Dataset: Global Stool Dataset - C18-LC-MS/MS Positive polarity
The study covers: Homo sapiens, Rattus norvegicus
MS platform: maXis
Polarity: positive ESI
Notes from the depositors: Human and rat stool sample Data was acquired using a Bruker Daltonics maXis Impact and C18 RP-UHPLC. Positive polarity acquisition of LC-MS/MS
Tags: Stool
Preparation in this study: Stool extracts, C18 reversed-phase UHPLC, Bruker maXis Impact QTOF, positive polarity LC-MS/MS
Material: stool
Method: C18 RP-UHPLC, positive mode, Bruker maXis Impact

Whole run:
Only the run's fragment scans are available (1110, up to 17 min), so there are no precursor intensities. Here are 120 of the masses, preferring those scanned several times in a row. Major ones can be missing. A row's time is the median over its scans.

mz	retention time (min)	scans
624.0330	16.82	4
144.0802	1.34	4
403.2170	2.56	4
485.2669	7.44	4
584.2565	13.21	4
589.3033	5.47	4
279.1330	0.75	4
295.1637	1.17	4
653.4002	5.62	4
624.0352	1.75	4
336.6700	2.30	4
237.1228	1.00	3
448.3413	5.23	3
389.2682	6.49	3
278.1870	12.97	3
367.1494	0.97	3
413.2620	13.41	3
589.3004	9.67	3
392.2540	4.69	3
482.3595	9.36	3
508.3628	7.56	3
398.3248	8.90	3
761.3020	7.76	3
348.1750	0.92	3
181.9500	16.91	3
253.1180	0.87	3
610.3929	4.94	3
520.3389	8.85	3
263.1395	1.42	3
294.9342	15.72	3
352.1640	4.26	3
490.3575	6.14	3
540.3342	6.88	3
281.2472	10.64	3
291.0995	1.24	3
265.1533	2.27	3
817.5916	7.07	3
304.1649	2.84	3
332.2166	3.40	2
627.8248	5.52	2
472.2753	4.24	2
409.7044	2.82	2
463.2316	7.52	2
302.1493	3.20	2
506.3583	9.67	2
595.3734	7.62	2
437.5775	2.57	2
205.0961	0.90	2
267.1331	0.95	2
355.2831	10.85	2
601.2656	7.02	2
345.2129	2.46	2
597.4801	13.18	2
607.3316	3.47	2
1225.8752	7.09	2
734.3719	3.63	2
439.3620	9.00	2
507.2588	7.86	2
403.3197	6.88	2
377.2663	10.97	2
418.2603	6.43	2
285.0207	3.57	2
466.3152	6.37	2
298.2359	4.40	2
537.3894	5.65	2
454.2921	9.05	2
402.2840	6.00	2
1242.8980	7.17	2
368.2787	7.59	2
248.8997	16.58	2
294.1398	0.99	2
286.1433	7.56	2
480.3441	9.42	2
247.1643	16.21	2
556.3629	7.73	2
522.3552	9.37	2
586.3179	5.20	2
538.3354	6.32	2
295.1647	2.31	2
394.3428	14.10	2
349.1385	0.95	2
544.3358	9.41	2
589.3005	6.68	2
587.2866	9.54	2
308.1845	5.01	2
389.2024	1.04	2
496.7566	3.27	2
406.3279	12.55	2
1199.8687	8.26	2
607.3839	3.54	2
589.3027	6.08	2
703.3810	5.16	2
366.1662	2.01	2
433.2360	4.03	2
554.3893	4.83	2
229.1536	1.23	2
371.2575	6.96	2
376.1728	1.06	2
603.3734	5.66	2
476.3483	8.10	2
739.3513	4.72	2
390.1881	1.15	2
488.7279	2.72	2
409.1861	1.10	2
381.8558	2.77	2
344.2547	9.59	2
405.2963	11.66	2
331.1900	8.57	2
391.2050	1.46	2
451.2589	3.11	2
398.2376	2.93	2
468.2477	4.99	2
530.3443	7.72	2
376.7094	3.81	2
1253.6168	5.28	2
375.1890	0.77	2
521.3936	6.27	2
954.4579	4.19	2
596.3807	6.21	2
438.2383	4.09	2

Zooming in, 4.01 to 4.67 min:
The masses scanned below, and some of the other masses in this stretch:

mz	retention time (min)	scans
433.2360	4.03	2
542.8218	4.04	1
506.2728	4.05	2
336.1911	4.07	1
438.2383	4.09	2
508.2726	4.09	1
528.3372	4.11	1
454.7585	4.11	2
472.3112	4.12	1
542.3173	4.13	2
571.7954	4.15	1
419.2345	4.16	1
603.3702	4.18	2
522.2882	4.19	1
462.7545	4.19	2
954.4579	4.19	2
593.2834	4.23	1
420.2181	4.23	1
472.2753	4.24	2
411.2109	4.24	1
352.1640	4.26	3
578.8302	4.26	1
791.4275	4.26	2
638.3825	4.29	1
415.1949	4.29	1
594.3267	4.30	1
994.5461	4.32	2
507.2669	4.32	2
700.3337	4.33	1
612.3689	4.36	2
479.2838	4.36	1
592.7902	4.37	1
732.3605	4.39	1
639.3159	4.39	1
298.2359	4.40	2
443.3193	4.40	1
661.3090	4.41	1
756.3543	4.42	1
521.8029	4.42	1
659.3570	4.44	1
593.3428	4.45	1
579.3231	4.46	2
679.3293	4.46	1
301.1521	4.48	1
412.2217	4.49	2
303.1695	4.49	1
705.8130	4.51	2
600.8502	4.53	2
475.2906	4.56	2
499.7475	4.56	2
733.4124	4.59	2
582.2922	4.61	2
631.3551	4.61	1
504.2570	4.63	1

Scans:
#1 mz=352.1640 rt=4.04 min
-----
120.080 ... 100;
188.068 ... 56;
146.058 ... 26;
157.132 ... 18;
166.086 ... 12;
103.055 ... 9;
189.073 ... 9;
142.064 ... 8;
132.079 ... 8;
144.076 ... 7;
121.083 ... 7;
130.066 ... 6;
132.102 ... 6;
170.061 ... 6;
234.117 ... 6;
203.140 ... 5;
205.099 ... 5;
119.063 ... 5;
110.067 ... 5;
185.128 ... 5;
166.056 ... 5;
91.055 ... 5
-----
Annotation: [M+H]+ of C20H21N3O3; probably H-phe-trp-oh, NC(Cc1ccccc1)C(=O)NC(Cc1c[nH]c2ccccc12)C(=O)O or a near isomer.
Peak formulas, by exact mass: 205.099 = C16H13+ | 188.068 = C11H10NO2+ | 166.086 = C9H12NO2+ | 146.058 = C9H8NO+ | 144.076 = C5H10N3O2+ | 142.064 = C10H8N+ | 132.102 = C6H14NO2+ | 120.080 = C8H10N+

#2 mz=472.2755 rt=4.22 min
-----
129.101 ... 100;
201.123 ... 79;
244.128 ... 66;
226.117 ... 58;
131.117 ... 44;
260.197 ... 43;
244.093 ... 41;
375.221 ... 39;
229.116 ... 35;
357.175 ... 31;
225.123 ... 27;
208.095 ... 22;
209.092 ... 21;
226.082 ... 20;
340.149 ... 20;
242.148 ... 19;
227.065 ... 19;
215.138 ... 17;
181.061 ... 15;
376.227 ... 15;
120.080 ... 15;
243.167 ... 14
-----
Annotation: Best ion formula, uncertain: C21H38N5O7+.
Peak formulas, by exact mass: 375.221 = C16H31N4O6+ loss of C5H7NO | 357.175 = C15H25N4O6+ | 340.149 = C15H22N3O6+ | 244.128 = C10H18N3O4+ | 242.148 = C11H20N3O3+ | 227.065 = C9H11N2O5+ | 226.117 = C10H16N3O3+ | 225.123 = C11H17N2O3+ | 215.138 = C10H19N2O3+ | 209.092 = C10H13N2O3+ | 208.095 = C11H14NO3+ | 201.123 = C9H17N2O3+ | 131.117 = C6H15N2O+ | 129.101 = C6H13N2O+ | 120.080 = C8H10N+

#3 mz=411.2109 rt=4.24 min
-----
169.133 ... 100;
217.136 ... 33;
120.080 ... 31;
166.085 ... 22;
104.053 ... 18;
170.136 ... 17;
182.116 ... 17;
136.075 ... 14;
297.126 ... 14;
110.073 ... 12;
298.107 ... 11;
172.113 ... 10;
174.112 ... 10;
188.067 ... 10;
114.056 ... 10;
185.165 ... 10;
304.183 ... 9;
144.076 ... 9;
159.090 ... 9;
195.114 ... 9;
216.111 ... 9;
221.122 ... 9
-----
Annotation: Small ions: 159.090 C10H11N2+, 120.080 C8H10N+.

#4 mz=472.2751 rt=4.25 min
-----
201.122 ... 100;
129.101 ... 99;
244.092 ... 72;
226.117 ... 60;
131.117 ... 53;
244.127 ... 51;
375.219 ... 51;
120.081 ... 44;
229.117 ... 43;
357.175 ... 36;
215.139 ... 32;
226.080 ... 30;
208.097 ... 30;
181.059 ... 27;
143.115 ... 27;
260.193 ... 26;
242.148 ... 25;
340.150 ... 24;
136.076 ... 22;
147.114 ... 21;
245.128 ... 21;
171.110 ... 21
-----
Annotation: Best ion formula, uncertain: C21H38N5O7+.
Peak formulas, by exact mass: 357.175 = C15H25N4O6+ | 244.127 = C10H18N3O4+ | 244.092 = C9H14N3O5+ | 242.148 = C11H20N3O3+ | 229.117 = C10H17N2O4+ | 226.117 = C10H16N3O3+ | 226.080 = C9H12N3O4+ | 215.139 = C10H19N2O3+ | 208.097 = C14H12N2+• | 201.122 = C9H17N2O3+ | 181.059 = C8H9N2O3+ | 136.076 = C8H10NO+ | 131.117 = C6H15N2O+ | 129.101 = C6H13N2O+

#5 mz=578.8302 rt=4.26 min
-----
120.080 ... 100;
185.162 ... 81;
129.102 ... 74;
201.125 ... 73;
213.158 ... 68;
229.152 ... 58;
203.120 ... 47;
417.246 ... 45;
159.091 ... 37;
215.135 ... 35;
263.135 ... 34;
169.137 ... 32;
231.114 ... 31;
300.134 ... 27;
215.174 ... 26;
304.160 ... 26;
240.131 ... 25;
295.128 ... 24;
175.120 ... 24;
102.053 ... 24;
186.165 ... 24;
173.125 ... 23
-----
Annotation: Small ions: 159.091 C10H11N2+, 129.102 C6H13N2O+, 120.080 C8H10N+, 102.053 C4H8NO2+.

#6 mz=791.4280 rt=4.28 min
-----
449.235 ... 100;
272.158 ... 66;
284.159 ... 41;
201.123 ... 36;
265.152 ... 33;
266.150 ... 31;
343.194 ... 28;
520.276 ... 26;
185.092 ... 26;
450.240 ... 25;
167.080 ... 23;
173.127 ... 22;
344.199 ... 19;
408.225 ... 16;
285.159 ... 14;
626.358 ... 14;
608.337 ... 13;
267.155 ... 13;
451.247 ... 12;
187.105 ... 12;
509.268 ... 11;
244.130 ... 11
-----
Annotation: [M+H]+ of C37H58N8O11; a weak lead is CC(NC(=O)C(NC(=O)C(N)C(C)O)C(C)C)C(=O)NC(C)C(=O)N1CCCC1C(=O)NC(CO)C(=O)NC(C(=O)NC(Cc1ccccc1)C(=O)O)C(C)C or something close to it. Likely class: Polypeptides.
Candidates for C37H58N8O11 [M+H]+, with the chance of each: CC(NC(=O)C(NC(=O)C(N)C(C)O)C(C)C)C(=O)NC(C)C(=O)N1CCCC1C(=O)NC(CO)C(=O)NC(C(=O)NC(Cc1ccccc1)C(=O)O)C(C)C 0.39 | none of these 0.61
Peak formulas, by exact mass: 285.159 = C17H21N2O2+ | 244.130 = C11H14N7+ | 201.123 = C9H17N2O3+ | 185.092 = C8H13N2O3+ | 173.127 = C8H17N2O2+ | 167.080 = C8H11N2O2+

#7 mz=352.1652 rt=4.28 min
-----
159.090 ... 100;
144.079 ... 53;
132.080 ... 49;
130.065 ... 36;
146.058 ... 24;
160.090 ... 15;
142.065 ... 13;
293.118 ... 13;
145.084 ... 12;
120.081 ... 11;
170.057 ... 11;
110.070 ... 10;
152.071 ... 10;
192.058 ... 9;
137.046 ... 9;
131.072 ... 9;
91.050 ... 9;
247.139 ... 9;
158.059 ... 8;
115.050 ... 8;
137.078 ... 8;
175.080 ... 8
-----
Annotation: [M+H]+ of C20H21N3O3; probably Trp-Phe, NC(Cc1c[nH]c2ccccc12)C(=O)NC(Cc1ccccc1)C(=O)O or a near isomer. Likely class: Carboxylic acids and derivatives.
Peak formulas, by exact mass: 159.090 = C10H11N2+ | 158.059 = C10H8NO+ | 152.071 = C8H10NO2+ | 142.065 = C10H8N+ | 132.080 = C9H10N+ | 130.065 = C9H8N+ | 115.050 = C4H7N2O2+ | 110.070 = C5H8N3+ | 91.050 = C2H7N2O2+

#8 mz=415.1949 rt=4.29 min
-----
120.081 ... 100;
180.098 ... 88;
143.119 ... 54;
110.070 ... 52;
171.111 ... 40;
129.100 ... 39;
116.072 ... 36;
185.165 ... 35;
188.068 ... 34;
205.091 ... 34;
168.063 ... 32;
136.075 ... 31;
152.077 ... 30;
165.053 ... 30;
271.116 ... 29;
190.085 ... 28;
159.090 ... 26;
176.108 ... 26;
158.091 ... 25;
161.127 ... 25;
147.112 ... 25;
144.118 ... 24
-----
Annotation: Small ions: 158.091 C6H12N3O2+, 136.075 C8H10NO+, 120.081 C8H10N+, 110.070 C5H8N3+.

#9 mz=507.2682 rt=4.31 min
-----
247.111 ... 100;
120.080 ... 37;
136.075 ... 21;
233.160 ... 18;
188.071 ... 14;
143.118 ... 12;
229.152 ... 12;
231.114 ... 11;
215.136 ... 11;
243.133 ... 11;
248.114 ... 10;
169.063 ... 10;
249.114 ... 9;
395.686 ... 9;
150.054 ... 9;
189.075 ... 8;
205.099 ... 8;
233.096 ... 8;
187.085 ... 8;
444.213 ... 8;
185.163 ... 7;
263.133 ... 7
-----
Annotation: Formula candidates: C26H39N2O8+, score 0.18. Small ions: 143.118 C7H15N2O+, 120.080 C8H10N+.

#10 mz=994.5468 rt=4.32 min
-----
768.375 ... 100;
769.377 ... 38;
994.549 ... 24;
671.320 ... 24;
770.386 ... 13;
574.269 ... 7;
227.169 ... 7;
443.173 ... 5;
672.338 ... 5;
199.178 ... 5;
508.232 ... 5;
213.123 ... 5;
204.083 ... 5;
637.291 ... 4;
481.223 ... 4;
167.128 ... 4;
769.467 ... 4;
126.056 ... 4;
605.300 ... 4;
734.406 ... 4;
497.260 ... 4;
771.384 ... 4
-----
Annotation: Best ion formula, uncertain: C46H76N9O15+.
Peak formulas, by exact mass: 994.549 = precursor | 213.123 = C10H17N2O3+ | 167.128 = C8H15N4+

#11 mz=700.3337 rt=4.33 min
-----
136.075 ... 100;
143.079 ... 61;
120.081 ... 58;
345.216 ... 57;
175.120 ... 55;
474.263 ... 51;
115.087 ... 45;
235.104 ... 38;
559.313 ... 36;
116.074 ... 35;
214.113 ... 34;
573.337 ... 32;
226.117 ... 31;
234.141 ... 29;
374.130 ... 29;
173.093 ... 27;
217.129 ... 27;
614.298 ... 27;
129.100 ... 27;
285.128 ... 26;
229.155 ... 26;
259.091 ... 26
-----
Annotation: Level 4: C36H42FN9O5 | [M+H]+.
Peak formulas, by exact mass: 115.087 = C5H11N2O+

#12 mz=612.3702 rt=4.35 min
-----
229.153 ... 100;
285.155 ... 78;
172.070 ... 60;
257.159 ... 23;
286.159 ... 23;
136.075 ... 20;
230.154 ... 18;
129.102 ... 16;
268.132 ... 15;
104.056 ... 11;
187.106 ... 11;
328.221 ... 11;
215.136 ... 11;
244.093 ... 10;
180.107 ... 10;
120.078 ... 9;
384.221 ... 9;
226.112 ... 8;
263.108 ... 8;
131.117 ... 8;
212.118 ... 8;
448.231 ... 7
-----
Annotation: Ion C28H50N7O8+, likely [M+H]+ of C28H49N7O8; structure open.
Peak formulas, by exact mass: 448.231 = C24H34NO7+ | 384.221 = C17H30N5O5+ | 285.155 = C12H21N4O4+ | 268.132 = C17H18NO2+ | 263.108 = C7H15N6O5+ | 257.159 = C11H21N4O3+ | 229.153 = C11H21N2O3+ | 212.118 = C13H14N3+ | 187.106 = C8H15N2O3+ | 172.070 = C6H10N3O3+ | 136.075 = C8H10NO+ | 131.117 = C6H15N2O+ | 129.102 = C6H13N2O+

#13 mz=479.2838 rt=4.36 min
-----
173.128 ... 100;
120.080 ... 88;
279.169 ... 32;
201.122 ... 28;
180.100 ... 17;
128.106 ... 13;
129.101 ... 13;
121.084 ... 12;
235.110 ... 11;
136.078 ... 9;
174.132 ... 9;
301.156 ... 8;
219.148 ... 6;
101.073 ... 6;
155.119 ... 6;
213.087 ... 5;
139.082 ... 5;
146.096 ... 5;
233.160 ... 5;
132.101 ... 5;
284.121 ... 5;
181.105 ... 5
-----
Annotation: Ion C24H39N4O6+, likely [M+H]+ of C24H38N4O6; structure open. Likely class: Polypeptides.
Peak formulas, by exact mass: 301.156 = C22H21O+ | 284.121 = C12H18N3O5+ | 279.169 = C15H23N2O3+ | 235.110 = C17H15O+ | 233.160 = C9H21N4O3+ | 219.148 = C13H19N2O+ | 213.087 = C9H13N2O4+ | 201.122 = C9H17N2O3+ | 180.100 = C10H14NO2+ | 173.128 = C8H17N2O2+ | 146.096 = C10H12N+ | 132.101 = C6H14NO2+ | 129.101 = C6H13N2O+ | 128.106 = C7H14NO+ | 120.080 = C8H10N+

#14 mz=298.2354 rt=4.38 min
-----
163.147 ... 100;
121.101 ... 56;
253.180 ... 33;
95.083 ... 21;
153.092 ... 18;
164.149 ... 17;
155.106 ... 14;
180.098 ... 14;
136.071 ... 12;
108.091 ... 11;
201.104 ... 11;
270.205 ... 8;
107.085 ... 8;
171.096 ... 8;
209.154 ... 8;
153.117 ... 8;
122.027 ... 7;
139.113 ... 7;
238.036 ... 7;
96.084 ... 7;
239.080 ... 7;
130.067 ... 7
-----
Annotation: Formula candidates: C17H32NO3+, score 0.22. Small ions: 163.147 C12H19+, 107.085 C8H11+.

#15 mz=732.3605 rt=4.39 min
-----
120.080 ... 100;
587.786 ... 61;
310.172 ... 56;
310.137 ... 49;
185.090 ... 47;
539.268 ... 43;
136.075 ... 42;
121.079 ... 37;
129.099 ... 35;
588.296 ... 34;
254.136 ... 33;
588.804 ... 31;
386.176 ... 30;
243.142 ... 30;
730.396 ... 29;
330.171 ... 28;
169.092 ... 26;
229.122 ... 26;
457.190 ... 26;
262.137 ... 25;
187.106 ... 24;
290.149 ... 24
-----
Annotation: Small ions: 120.080 C8H10N+.

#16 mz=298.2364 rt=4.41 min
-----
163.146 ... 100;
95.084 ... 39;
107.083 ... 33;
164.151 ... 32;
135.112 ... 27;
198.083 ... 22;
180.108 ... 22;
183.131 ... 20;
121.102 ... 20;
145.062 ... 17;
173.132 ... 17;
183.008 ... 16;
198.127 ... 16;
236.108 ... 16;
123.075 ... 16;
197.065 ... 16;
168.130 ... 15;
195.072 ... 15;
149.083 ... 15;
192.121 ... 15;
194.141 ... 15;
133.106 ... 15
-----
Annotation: Best ion formula, uncertain: C17H32NO3+. Much of the strong signal is not assigned to this ion.

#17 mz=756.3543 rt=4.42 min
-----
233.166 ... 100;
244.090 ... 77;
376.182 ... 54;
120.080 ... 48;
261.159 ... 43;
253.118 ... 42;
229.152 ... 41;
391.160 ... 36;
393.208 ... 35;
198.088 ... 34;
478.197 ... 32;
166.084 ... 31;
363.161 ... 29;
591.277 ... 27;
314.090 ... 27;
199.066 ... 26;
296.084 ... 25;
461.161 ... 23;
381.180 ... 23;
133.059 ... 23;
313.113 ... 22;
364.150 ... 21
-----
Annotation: Best ion formula, uncertain: C36H50N7O11+.
Candidates, with the chance of each: CC(C)CC1NC(=O)C(Cc2ccccc2)NC(=O)C(Cc2ccccc2)NC(=O)C(CC(=O)O)NC(=O)C(C(C)O)NC(=O)C(CC(=O)O)NC1=O as [M+NH4]+ 0.23 | CC(C)CC(NC(=O)C(Cc1ccccc1)NC(=O)C(CC(=O)O)NC(=O)C(N)CCC(N)=O)C(=O)NC(Cc1ccccc1)C(=O)NC(CO)C(=O)O as [M+H]+ (in silico) 0.03 | none of these 0.74
Peak formulas, by exact mass: 478.197 = C26H28N3O6+ | 461.161 = C16H25N6O10+ | 314.090 = C19H12N3O2+ | 261.159 = C15H21N2O2+ | 120.080 = C8H10N+

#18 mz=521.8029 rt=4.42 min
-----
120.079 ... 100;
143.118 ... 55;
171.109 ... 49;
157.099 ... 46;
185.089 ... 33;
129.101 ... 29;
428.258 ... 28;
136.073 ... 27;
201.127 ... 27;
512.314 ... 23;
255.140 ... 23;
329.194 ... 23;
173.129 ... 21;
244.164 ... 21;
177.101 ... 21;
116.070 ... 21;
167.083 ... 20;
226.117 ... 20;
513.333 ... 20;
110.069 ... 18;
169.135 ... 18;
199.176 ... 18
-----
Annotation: Small ions: 143.118 C7H15N2O+, 120.079 C8H10N+, 116.070 C5H10NO2+.

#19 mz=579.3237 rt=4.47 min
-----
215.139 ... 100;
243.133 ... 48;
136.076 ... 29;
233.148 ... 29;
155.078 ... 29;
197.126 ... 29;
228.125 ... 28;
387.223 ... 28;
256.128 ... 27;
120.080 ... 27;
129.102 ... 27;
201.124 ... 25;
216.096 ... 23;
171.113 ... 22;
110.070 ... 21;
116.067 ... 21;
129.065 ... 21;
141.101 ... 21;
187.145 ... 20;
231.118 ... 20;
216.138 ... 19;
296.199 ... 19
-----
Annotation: Small ions: 136.076 C8H10NO+, 129.102 C6H13N2O+, 129.065 C5H9N2O2+, 120.080 C8H10N+.

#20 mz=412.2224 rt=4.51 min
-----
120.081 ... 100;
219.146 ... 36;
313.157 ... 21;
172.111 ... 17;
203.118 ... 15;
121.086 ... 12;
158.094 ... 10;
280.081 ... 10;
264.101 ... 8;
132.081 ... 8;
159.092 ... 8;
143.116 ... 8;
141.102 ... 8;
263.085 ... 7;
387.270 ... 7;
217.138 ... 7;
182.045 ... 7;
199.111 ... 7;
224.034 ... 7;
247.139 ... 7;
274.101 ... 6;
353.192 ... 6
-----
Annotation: Ion C23H30N3O4+, likely [M+H]+ of C23H29N3O4; structure open.
Candidates for C23H29N3O4 [M+H]+, with the chance of each: Val-Phe-Phe, CC(C)C(N)C(=O)NC(Cc1ccccc1)C(=O)NC(Cc1ccccc1)C(=O)O 0.37 | Phe-Val-Phe, CC(C)C(NC(=O)C(N)Cc1ccccc1)C(=O)NC(Cc1ccccc1)C(=O)O 0.12 | Phe-Phe-Val, CC(C)C(NC(=O)C(Cc1ccccc1)NC(=O)C(N)Cc1ccccc1)C(=O)O 0.09 | none of these 0.42
Peak formulas, by exact mass: 313.157 = C21H19N3+• | 280.081 = C16H12N2O3+• | 264.101 = C17H14NO2+ | 199.111 = C14H15O+ | 182.045 = C8H8NO4+ | 172.111 = C12H14N+ | 141.102 = C7H13N2O+ | 132.081 = C9H10N+ | 120.081 = C8H10N+

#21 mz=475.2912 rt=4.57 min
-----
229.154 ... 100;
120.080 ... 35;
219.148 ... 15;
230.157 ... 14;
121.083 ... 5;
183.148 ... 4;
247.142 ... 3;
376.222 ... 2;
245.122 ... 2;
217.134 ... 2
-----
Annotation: The ion is C25H39N4O5+.
Peak formulas, by exact mass: 229.154 = C11H21N2O3+ | 219.148 = C13H19N2O+ | 120.080 = C8H10N+

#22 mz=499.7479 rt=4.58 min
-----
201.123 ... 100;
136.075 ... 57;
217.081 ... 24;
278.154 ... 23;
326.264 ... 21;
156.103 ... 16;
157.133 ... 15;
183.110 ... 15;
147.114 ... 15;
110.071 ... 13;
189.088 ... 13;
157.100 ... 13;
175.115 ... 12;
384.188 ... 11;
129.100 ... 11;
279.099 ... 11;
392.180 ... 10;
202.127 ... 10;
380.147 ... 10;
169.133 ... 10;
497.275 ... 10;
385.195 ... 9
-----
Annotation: Small ions: 169.133 C9H17N2O+, 157.100 C12H13+.

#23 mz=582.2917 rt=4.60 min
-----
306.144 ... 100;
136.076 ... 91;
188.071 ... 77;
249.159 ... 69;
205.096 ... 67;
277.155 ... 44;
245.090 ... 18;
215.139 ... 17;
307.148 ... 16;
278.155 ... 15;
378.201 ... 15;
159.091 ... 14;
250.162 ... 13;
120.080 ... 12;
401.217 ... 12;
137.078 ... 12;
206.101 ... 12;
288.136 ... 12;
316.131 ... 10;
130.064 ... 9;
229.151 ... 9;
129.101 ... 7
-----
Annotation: Ion C30H40N5O7+, likely [M+H]+ of C30H39N5O7; structure open. Likely class: Polypeptides.
Candidates for C30H39N5O7 [M+H]+, with the chance of each: CCC(C)C(NC(=O)C(N)Cc1ccc(O)cc1)C(=O)NC(C(=O)NC(Cc1c[nH]c2ccccc12)C(=O)O)C(C)O (in silico) 0.09 | CC(C)CC(NC(=O)C(N)Cc1ccc(O)cc1)C(=O)NC(C(=O)NC(Cc1c[nH]c2ccccc12)C(=O)O)C(C)O (in silico) 0.06 | none of these 0.85
Peak formulas, by exact mass: 401.217 = C21H29N4O4+ | 378.201 = C19H28N3O5+ | 316.131 = C21H18NO2+ | 306.144 = C15H20N3O4+ | 288.136 = C20H18NO+ | 277.155 = C15H21N2O3+ | 249.159 = C14H21N2O2+ | 245.090 = C13H13N2O3+ | 215.139 = C13H17N3+• | 205.096 = C11H13N2O2+ | 188.071 = C11H10NO2+ | 159.091 = C10H11N2+ | 136.076 = C8H10NO+ | 130.064 = C9H8N+ | 129.101 = C6H13N2O+ | 120.080 = C8H10N+

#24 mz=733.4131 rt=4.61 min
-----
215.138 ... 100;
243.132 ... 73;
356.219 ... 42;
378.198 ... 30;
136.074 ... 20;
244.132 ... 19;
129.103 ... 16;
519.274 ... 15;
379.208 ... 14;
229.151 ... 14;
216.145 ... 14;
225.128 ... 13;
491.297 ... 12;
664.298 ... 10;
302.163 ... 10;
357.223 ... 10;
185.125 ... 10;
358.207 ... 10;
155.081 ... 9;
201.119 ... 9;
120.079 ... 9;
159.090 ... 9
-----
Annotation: Ion C36H57N6O10+, likely [M+H]+ of C36H56N6O10; structure open.
Peak formulas, by exact mass: 519.274 = C21H39N6O9+ | 244.132 = C15H18NO2+ | 243.132 = C11H19N2O4+ | 216.145 = C8H18N5O2+ | 215.138 = C10H19N2O3+ | 159.090 = C10H11N2+ | 155.081 = C7H11N2O2+ | 136.074 = C8H10NO+ | 129.103 = C6H13N2O+

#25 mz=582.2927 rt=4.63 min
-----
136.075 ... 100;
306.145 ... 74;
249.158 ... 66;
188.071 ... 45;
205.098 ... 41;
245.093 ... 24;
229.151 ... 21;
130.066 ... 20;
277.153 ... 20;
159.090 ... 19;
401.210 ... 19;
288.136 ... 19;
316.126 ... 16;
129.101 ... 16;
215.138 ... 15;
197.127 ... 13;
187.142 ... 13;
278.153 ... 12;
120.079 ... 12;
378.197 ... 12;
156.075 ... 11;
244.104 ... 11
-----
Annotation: Ion C30H40N5O7+, likely [M+H]+ of C30H39N5O7; structure open. Likely class: Polypeptides.
Candidates for C30H39N5O7 [M+H]+, with the chance of each: CCC(C)C(NC(=O)C(N)Cc1ccc(O)cc1)C(=O)NC(C(=O)NC(Cc1c[nH]c2ccccc12)C(=O)O)C(C)O (in silico) 0.09 | CC(C)CC(NC(=O)C(N)Cc1ccc(O)cc1)C(=O)NC(C(=O)NC(Cc1c[nH]c2ccccc12)C(=O)O)C(C)O (in silico) 0.06 | none of these 0.85
Peak formulas, by exact mass: 401.210 = C27H29O3+ | 378.197 = C14H28N5O7+ | 316.126 = C16H18N3O4+ | 288.136 = C20H18NO+ | 278.153 = C19H20NO+ | 277.153 = C15H21N2O3+ | 249.158 = C14H21N2O2+ | 215.138 = C10H19N2O3+ | 197.127 = C10H17N2O2+ | 188.071 = C11H10NO2+ | 187.142 = C9H19N2O2+ | 159.090 = C10H11N2+ | 156.075 = C6H10N3O2+ | 136.075 = C8H10NO+ | 129.101 = C6H13N2O+ | 120.079 = C8H10N+

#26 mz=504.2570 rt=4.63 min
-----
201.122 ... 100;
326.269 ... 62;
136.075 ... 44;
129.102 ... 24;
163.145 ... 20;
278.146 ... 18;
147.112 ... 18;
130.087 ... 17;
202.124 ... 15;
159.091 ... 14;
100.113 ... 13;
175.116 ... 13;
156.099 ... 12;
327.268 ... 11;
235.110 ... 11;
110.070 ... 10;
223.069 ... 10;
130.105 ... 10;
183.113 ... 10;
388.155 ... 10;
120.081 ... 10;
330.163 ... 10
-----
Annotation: Small ions: 159.091 C10H11N2+, 120.081 C8H10N+.

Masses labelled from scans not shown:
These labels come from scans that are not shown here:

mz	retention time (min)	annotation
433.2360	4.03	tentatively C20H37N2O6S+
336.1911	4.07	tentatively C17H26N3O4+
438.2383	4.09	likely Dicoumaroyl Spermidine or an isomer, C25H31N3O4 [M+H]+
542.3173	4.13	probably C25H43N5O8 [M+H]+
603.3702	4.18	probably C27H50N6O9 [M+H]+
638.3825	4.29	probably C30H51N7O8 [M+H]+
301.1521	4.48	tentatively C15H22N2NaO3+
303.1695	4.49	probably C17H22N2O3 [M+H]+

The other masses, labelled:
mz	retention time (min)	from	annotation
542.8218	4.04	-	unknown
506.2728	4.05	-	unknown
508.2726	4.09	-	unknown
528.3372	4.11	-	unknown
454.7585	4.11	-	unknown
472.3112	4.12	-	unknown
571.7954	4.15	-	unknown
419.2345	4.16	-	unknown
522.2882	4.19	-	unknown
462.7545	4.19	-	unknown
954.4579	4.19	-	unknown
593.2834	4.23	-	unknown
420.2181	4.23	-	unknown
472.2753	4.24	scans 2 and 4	tentatively C21H38N5O7+
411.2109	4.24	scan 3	unknown
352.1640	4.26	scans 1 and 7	likely H-phe-trp-oh or an isomer, C20H21N3O3 [M+H]+
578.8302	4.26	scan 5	unknown
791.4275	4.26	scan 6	tentatively CC(NC(=O)C(NC(=O)C(N)C(C)O)C(C)C)C(=O)NC(C)C(=O)N1CCCC1C(=O)NC(CO)C(=O)NC(C(=O)NC(Cc1ccccc1)C(=O)O)C(C)C or an isomer, C37H58N8O11 [M+H]+
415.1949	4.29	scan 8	unknown
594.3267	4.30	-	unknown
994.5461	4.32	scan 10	tentatively C46H76N9O15+
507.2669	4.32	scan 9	unknown
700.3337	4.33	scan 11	probably C36H42FN9O5 [M+H]+
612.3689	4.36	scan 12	probably C28H49N7O8 [M+H]+
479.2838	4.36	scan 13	probably C24H38N4O6 [M+H]+
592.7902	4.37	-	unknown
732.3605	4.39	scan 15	unknown
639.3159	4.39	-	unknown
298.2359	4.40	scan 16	tentatively C17H32NO3+ (the spectrum may be mixed)
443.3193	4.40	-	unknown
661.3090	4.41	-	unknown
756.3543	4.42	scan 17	tentatively C36H50N7O11+
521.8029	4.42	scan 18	unknown
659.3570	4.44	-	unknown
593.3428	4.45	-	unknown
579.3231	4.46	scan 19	unknown
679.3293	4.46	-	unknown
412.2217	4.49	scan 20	probably C23H29N3O4 [M+H]+
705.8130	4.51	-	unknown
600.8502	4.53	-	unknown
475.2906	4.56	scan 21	C25H39N4O5+
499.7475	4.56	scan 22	unknown
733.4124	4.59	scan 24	probably C36H56N6O10 [M+H]+
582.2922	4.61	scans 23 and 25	probably C30H39N5O7 [M+H]+
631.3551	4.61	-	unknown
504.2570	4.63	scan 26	unknown